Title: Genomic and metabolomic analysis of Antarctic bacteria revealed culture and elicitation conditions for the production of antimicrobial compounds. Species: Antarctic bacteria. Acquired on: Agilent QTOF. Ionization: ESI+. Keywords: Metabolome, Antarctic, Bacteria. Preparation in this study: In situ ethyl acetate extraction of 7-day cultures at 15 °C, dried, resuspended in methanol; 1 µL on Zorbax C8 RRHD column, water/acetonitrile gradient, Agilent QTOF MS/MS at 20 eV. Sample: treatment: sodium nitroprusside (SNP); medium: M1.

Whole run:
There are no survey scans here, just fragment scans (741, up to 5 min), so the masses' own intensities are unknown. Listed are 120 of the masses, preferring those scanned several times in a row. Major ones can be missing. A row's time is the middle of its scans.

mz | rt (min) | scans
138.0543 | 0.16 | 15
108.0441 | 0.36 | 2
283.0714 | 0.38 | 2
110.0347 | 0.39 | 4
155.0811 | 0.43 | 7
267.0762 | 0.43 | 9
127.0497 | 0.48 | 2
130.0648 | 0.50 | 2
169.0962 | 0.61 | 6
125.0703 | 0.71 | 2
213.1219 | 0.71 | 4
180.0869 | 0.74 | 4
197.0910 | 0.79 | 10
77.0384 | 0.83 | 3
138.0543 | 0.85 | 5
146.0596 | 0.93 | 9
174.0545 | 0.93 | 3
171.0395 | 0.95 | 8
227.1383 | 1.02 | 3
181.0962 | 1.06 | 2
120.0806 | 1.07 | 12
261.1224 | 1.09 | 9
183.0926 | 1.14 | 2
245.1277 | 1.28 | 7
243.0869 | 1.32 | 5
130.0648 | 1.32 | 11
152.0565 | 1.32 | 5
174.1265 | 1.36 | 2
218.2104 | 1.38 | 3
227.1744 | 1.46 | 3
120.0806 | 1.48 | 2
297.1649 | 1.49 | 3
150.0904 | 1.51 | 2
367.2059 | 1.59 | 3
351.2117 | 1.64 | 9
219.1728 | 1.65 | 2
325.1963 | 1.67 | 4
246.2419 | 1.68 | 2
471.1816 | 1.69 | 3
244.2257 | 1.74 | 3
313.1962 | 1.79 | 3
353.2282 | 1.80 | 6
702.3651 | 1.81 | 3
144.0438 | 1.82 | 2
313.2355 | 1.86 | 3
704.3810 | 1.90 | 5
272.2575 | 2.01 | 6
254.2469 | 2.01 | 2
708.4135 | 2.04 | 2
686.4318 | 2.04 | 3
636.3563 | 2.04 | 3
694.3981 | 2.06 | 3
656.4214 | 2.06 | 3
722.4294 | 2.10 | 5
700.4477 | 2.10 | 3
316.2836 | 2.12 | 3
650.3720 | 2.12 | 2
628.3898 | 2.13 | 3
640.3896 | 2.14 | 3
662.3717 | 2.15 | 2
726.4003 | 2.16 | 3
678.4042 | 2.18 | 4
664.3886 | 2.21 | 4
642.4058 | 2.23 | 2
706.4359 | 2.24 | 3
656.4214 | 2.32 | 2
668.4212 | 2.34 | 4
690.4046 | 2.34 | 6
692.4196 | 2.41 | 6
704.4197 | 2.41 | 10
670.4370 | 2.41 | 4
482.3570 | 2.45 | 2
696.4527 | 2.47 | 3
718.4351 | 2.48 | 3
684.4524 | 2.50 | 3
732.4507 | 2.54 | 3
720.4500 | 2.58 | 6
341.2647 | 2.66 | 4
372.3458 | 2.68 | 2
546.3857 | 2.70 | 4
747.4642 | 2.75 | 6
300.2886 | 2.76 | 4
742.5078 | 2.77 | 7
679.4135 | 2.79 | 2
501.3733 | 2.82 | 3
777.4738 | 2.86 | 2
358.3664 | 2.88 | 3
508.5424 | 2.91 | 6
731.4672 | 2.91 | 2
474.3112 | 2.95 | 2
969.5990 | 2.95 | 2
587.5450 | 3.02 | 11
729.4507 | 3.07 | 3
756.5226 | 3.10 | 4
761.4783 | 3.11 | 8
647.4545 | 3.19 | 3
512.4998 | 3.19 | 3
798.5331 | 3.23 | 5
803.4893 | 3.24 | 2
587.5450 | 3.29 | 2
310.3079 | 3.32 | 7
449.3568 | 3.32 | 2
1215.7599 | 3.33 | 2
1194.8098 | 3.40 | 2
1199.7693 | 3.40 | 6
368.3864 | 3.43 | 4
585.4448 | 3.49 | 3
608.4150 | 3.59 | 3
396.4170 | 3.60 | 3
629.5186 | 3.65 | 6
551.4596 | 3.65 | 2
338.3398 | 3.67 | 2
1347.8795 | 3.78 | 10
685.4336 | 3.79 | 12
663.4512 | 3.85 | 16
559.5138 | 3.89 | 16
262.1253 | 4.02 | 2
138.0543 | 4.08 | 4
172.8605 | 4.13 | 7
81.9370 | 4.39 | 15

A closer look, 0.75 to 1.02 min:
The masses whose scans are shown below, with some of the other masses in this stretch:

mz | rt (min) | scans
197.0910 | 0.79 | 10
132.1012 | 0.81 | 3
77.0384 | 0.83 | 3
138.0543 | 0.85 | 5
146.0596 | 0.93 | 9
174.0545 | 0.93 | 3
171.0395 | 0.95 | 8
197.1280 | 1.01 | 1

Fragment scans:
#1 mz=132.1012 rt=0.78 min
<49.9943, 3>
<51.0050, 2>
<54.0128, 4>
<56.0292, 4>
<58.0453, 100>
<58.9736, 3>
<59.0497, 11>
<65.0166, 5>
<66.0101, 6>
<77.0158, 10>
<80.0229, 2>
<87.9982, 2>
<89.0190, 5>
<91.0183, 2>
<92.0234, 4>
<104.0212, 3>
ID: The ion is C6H14NO2+. This scan alone may not settle the call. Some main peaks are unassigned, so the spectrum may be mixed.

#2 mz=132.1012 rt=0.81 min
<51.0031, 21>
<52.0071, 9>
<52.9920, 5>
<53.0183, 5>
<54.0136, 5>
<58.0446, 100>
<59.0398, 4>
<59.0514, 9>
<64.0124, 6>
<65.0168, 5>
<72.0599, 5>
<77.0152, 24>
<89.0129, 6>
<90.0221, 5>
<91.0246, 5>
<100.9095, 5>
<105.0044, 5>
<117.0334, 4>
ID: The ion is C6H14NO2+. This scan alone may not settle the call. Some main peaks are unassigned, so the spectrum may be mixed.

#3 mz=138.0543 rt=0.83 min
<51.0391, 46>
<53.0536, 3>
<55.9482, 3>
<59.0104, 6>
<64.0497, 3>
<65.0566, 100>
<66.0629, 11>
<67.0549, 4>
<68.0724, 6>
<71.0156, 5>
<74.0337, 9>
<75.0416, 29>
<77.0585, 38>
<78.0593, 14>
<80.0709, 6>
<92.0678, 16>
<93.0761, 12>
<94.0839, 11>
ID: Best ion formula, uncertain: C7H8NO2+. Some main peaks are unassigned, so the spectrum may be mixed.

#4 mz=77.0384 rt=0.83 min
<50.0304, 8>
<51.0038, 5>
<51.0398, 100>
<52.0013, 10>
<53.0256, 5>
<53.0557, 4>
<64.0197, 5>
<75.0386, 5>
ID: The ion is C6H5+. Another ion of the same compound would help confirm this. Some main peaks are unassigned, so the spectrum may be mixed.

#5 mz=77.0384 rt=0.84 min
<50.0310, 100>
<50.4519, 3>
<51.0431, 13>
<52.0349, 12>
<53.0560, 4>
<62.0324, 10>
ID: The ion is C6H5+. Another ion of the same compound would help confirm this. Some main peaks are unassigned, so the spectrum may be mixed.

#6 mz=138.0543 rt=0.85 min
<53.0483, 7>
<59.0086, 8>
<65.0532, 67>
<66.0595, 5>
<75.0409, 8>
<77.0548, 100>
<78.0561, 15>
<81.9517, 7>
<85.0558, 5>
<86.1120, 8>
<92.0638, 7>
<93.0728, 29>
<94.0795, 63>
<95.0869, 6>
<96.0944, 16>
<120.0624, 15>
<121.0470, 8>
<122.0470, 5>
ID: Best ion formula, uncertain: C7H8NO2+. This scan alone may not settle the call. Some main peaks are unassigned, so the spectrum may be mixed.

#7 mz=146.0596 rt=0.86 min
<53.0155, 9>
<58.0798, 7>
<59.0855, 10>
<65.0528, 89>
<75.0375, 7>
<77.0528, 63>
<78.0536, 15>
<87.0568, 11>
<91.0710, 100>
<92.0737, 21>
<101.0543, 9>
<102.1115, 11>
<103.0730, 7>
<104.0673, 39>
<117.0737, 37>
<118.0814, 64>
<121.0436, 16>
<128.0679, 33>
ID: The ion is C9H8NO+. This scan alone may not settle the call.

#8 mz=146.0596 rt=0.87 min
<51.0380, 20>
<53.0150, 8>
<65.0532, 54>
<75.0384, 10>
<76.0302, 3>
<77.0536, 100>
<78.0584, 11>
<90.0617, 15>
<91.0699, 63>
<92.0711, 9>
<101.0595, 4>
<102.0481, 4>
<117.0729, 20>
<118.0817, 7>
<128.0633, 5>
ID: The ion is C9H8NO+. This scan alone may not settle the call. Some main peaks are unassigned, so the spectrum may be mixed.

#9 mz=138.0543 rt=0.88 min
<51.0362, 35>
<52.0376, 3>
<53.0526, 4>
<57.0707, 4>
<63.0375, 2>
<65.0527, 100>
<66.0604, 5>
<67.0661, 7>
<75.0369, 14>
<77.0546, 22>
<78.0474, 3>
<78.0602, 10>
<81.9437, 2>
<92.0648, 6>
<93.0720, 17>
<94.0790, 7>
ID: Best ion formula, uncertain: C7H8NO2+. Some main peaks are unassigned, so the spectrum may be mixed.

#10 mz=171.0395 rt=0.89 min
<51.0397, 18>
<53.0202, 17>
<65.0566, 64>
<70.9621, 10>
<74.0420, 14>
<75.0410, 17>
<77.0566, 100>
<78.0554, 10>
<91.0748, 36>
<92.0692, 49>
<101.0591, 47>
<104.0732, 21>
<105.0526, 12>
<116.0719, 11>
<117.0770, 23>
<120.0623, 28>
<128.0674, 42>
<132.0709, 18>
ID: Best ion formula, uncertain: C9H8NaO2+. Another ion of the same compound would help confirm this. Some main peaks are unassigned, so the spectrum may be mixed.

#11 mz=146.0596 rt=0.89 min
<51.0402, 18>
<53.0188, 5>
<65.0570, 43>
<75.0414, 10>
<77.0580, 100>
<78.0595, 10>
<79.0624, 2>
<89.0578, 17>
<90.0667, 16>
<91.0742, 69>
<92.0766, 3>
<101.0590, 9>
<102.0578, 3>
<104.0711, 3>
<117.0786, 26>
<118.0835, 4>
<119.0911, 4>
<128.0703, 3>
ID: The ion is C9H8NO+. This scan alone may not settle the call. Some main peaks are unassigned, so the spectrum may be mixed.

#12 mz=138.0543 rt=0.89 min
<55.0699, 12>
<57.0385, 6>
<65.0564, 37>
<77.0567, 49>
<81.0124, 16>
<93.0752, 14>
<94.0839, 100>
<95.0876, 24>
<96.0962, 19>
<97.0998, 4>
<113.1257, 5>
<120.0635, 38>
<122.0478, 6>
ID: Best ion formula, uncertain: C7H8NO2+.

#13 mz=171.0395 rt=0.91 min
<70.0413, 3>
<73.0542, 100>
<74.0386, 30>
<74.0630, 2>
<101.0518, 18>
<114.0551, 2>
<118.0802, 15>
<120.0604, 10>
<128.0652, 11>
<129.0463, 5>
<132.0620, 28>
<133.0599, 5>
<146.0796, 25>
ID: Best ion formula, uncertain: C9H8NaO2+. Another ion of the same compound would help confirm this. Some main peaks are unassigned, so the spectrum may be mixed.

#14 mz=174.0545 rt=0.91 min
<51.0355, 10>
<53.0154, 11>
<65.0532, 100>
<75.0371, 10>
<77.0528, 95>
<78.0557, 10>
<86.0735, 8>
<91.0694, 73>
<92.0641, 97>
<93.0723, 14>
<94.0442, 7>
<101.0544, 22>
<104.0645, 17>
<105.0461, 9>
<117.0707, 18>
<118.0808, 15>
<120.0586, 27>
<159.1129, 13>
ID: The ion is C10H8NO2+. This scan alone may not settle the call. Some main peaks are unassigned, so the spectrum may be mixed.

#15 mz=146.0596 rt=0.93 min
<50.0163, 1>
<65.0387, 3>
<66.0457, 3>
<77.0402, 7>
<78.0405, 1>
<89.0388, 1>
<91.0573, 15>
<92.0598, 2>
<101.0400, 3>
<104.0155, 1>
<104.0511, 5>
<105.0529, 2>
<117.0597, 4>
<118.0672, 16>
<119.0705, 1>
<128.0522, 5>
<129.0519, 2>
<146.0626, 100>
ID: Small ions: 89.0388 C7H5+, 65.0387 C5H5+.

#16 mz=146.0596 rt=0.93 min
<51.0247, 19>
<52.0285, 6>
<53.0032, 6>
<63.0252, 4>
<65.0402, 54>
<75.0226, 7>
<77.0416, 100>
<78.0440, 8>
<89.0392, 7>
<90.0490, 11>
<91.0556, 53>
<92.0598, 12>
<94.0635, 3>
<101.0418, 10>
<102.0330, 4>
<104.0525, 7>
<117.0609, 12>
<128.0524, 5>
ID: The ion is C9H8NO+. This scan alone may not settle the call. Some main peaks are unassigned, so the spectrum may be mixed.

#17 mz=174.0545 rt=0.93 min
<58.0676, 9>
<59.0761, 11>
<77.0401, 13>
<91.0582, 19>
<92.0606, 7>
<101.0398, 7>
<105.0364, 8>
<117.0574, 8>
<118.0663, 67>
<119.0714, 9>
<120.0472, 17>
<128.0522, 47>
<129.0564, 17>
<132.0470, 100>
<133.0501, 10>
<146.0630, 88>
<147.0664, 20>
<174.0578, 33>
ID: The ion is C10H8NO2+. This scan alone may not settle the call.

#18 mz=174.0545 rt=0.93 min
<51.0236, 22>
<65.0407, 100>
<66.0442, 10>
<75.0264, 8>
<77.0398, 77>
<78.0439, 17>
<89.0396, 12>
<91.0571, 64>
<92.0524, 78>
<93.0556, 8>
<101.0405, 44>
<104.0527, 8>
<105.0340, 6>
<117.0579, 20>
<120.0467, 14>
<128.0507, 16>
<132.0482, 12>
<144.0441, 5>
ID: Ion C10H8NO2+, likely [M+H]+ of C10H7NO2; structure open. Some main peaks are unassigned, so the spectrum may be mixed.

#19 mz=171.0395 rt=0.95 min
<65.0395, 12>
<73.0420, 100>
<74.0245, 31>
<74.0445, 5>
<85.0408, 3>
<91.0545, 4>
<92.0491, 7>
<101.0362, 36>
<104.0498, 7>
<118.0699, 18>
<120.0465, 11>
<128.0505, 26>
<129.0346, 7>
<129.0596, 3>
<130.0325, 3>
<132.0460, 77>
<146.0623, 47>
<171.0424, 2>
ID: Best ion formula, uncertain: C9H8NaO2+. Another ion of the same compound would help confirm this. Some main peaks are unassigned, so the spectrum may be mixed.

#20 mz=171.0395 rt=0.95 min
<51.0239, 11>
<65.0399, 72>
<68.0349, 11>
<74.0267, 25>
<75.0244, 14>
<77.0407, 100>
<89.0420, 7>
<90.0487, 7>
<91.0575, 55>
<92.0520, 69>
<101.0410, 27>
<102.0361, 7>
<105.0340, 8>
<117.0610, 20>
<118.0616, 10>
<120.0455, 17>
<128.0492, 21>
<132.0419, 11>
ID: Best ion formula, uncertain: C9H8NaO2+. Another ion of the same compound would help confirm this. Some main peaks are unassigned, so the spectrum may be mixed.

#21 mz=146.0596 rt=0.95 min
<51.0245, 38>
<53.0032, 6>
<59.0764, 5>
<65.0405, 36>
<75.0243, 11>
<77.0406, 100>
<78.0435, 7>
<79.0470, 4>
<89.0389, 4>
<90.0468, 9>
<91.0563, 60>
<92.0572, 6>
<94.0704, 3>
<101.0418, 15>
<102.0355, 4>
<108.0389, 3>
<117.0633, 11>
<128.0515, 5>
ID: The ion is C9H8NO+. This scan alone may not settle the call. Some main peaks are unassigned, so the spectrum may be mixed.

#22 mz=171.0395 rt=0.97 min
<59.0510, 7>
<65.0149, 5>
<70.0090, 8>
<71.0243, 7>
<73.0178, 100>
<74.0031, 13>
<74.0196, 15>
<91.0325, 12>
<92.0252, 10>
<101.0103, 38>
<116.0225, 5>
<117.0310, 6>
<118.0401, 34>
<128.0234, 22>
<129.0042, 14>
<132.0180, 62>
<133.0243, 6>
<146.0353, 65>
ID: Best ion formula, uncertain: C9H8NaO2+. Another ion of the same compound would help confirm this. Some main peaks are unassigned, so the spectrum may be mixed.

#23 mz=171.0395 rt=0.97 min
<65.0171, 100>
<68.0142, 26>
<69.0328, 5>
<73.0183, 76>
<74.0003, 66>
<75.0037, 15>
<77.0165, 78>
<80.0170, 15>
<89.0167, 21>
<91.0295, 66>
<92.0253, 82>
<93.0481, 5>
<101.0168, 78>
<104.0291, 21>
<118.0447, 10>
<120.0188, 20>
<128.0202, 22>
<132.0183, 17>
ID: Best ion formula, uncertain: C9H8NaO2+. Another ion of the same compound would help confirm this. Some main peaks are unassigned, so the spectrum may be mixed.

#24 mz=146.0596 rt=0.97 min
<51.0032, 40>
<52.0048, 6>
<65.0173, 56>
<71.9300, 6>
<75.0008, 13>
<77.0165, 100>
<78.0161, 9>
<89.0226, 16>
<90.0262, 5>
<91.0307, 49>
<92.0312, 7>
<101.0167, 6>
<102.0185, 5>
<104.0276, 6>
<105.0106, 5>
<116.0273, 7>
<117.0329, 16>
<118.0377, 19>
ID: Best ion formula, uncertain: C9H8NO+. Some main peaks are unassigned, so the spectrum may be mixed.

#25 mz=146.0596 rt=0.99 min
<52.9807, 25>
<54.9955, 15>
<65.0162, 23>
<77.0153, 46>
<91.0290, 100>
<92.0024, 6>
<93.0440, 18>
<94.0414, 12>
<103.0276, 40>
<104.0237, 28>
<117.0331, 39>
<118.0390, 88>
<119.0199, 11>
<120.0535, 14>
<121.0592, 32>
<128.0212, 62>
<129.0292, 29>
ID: Best ion formula, uncertain: C9H8NO+.

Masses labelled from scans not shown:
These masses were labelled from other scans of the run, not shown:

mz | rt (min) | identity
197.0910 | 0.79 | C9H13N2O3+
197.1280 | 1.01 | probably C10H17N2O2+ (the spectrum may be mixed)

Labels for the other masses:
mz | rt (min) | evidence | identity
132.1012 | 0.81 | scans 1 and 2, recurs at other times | probably C6H14NO2+ (the spectrum may be mixed) (perhaps background, or a peak's tail)
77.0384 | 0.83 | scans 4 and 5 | probably C6H5+ (the spectrum may be mixed)
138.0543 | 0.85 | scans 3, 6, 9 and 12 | tentatively C7H8NO2+ (the spectrum may be mixed)
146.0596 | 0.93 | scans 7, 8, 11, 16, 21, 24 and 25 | probably C9H8NO+
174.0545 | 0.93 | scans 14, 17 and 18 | probably C10H7NO2 [M+H]+ (the spectrum may be mixed)
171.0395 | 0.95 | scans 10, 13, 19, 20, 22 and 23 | tentatively C9H8NaO2+ (the spectrum may be mixed)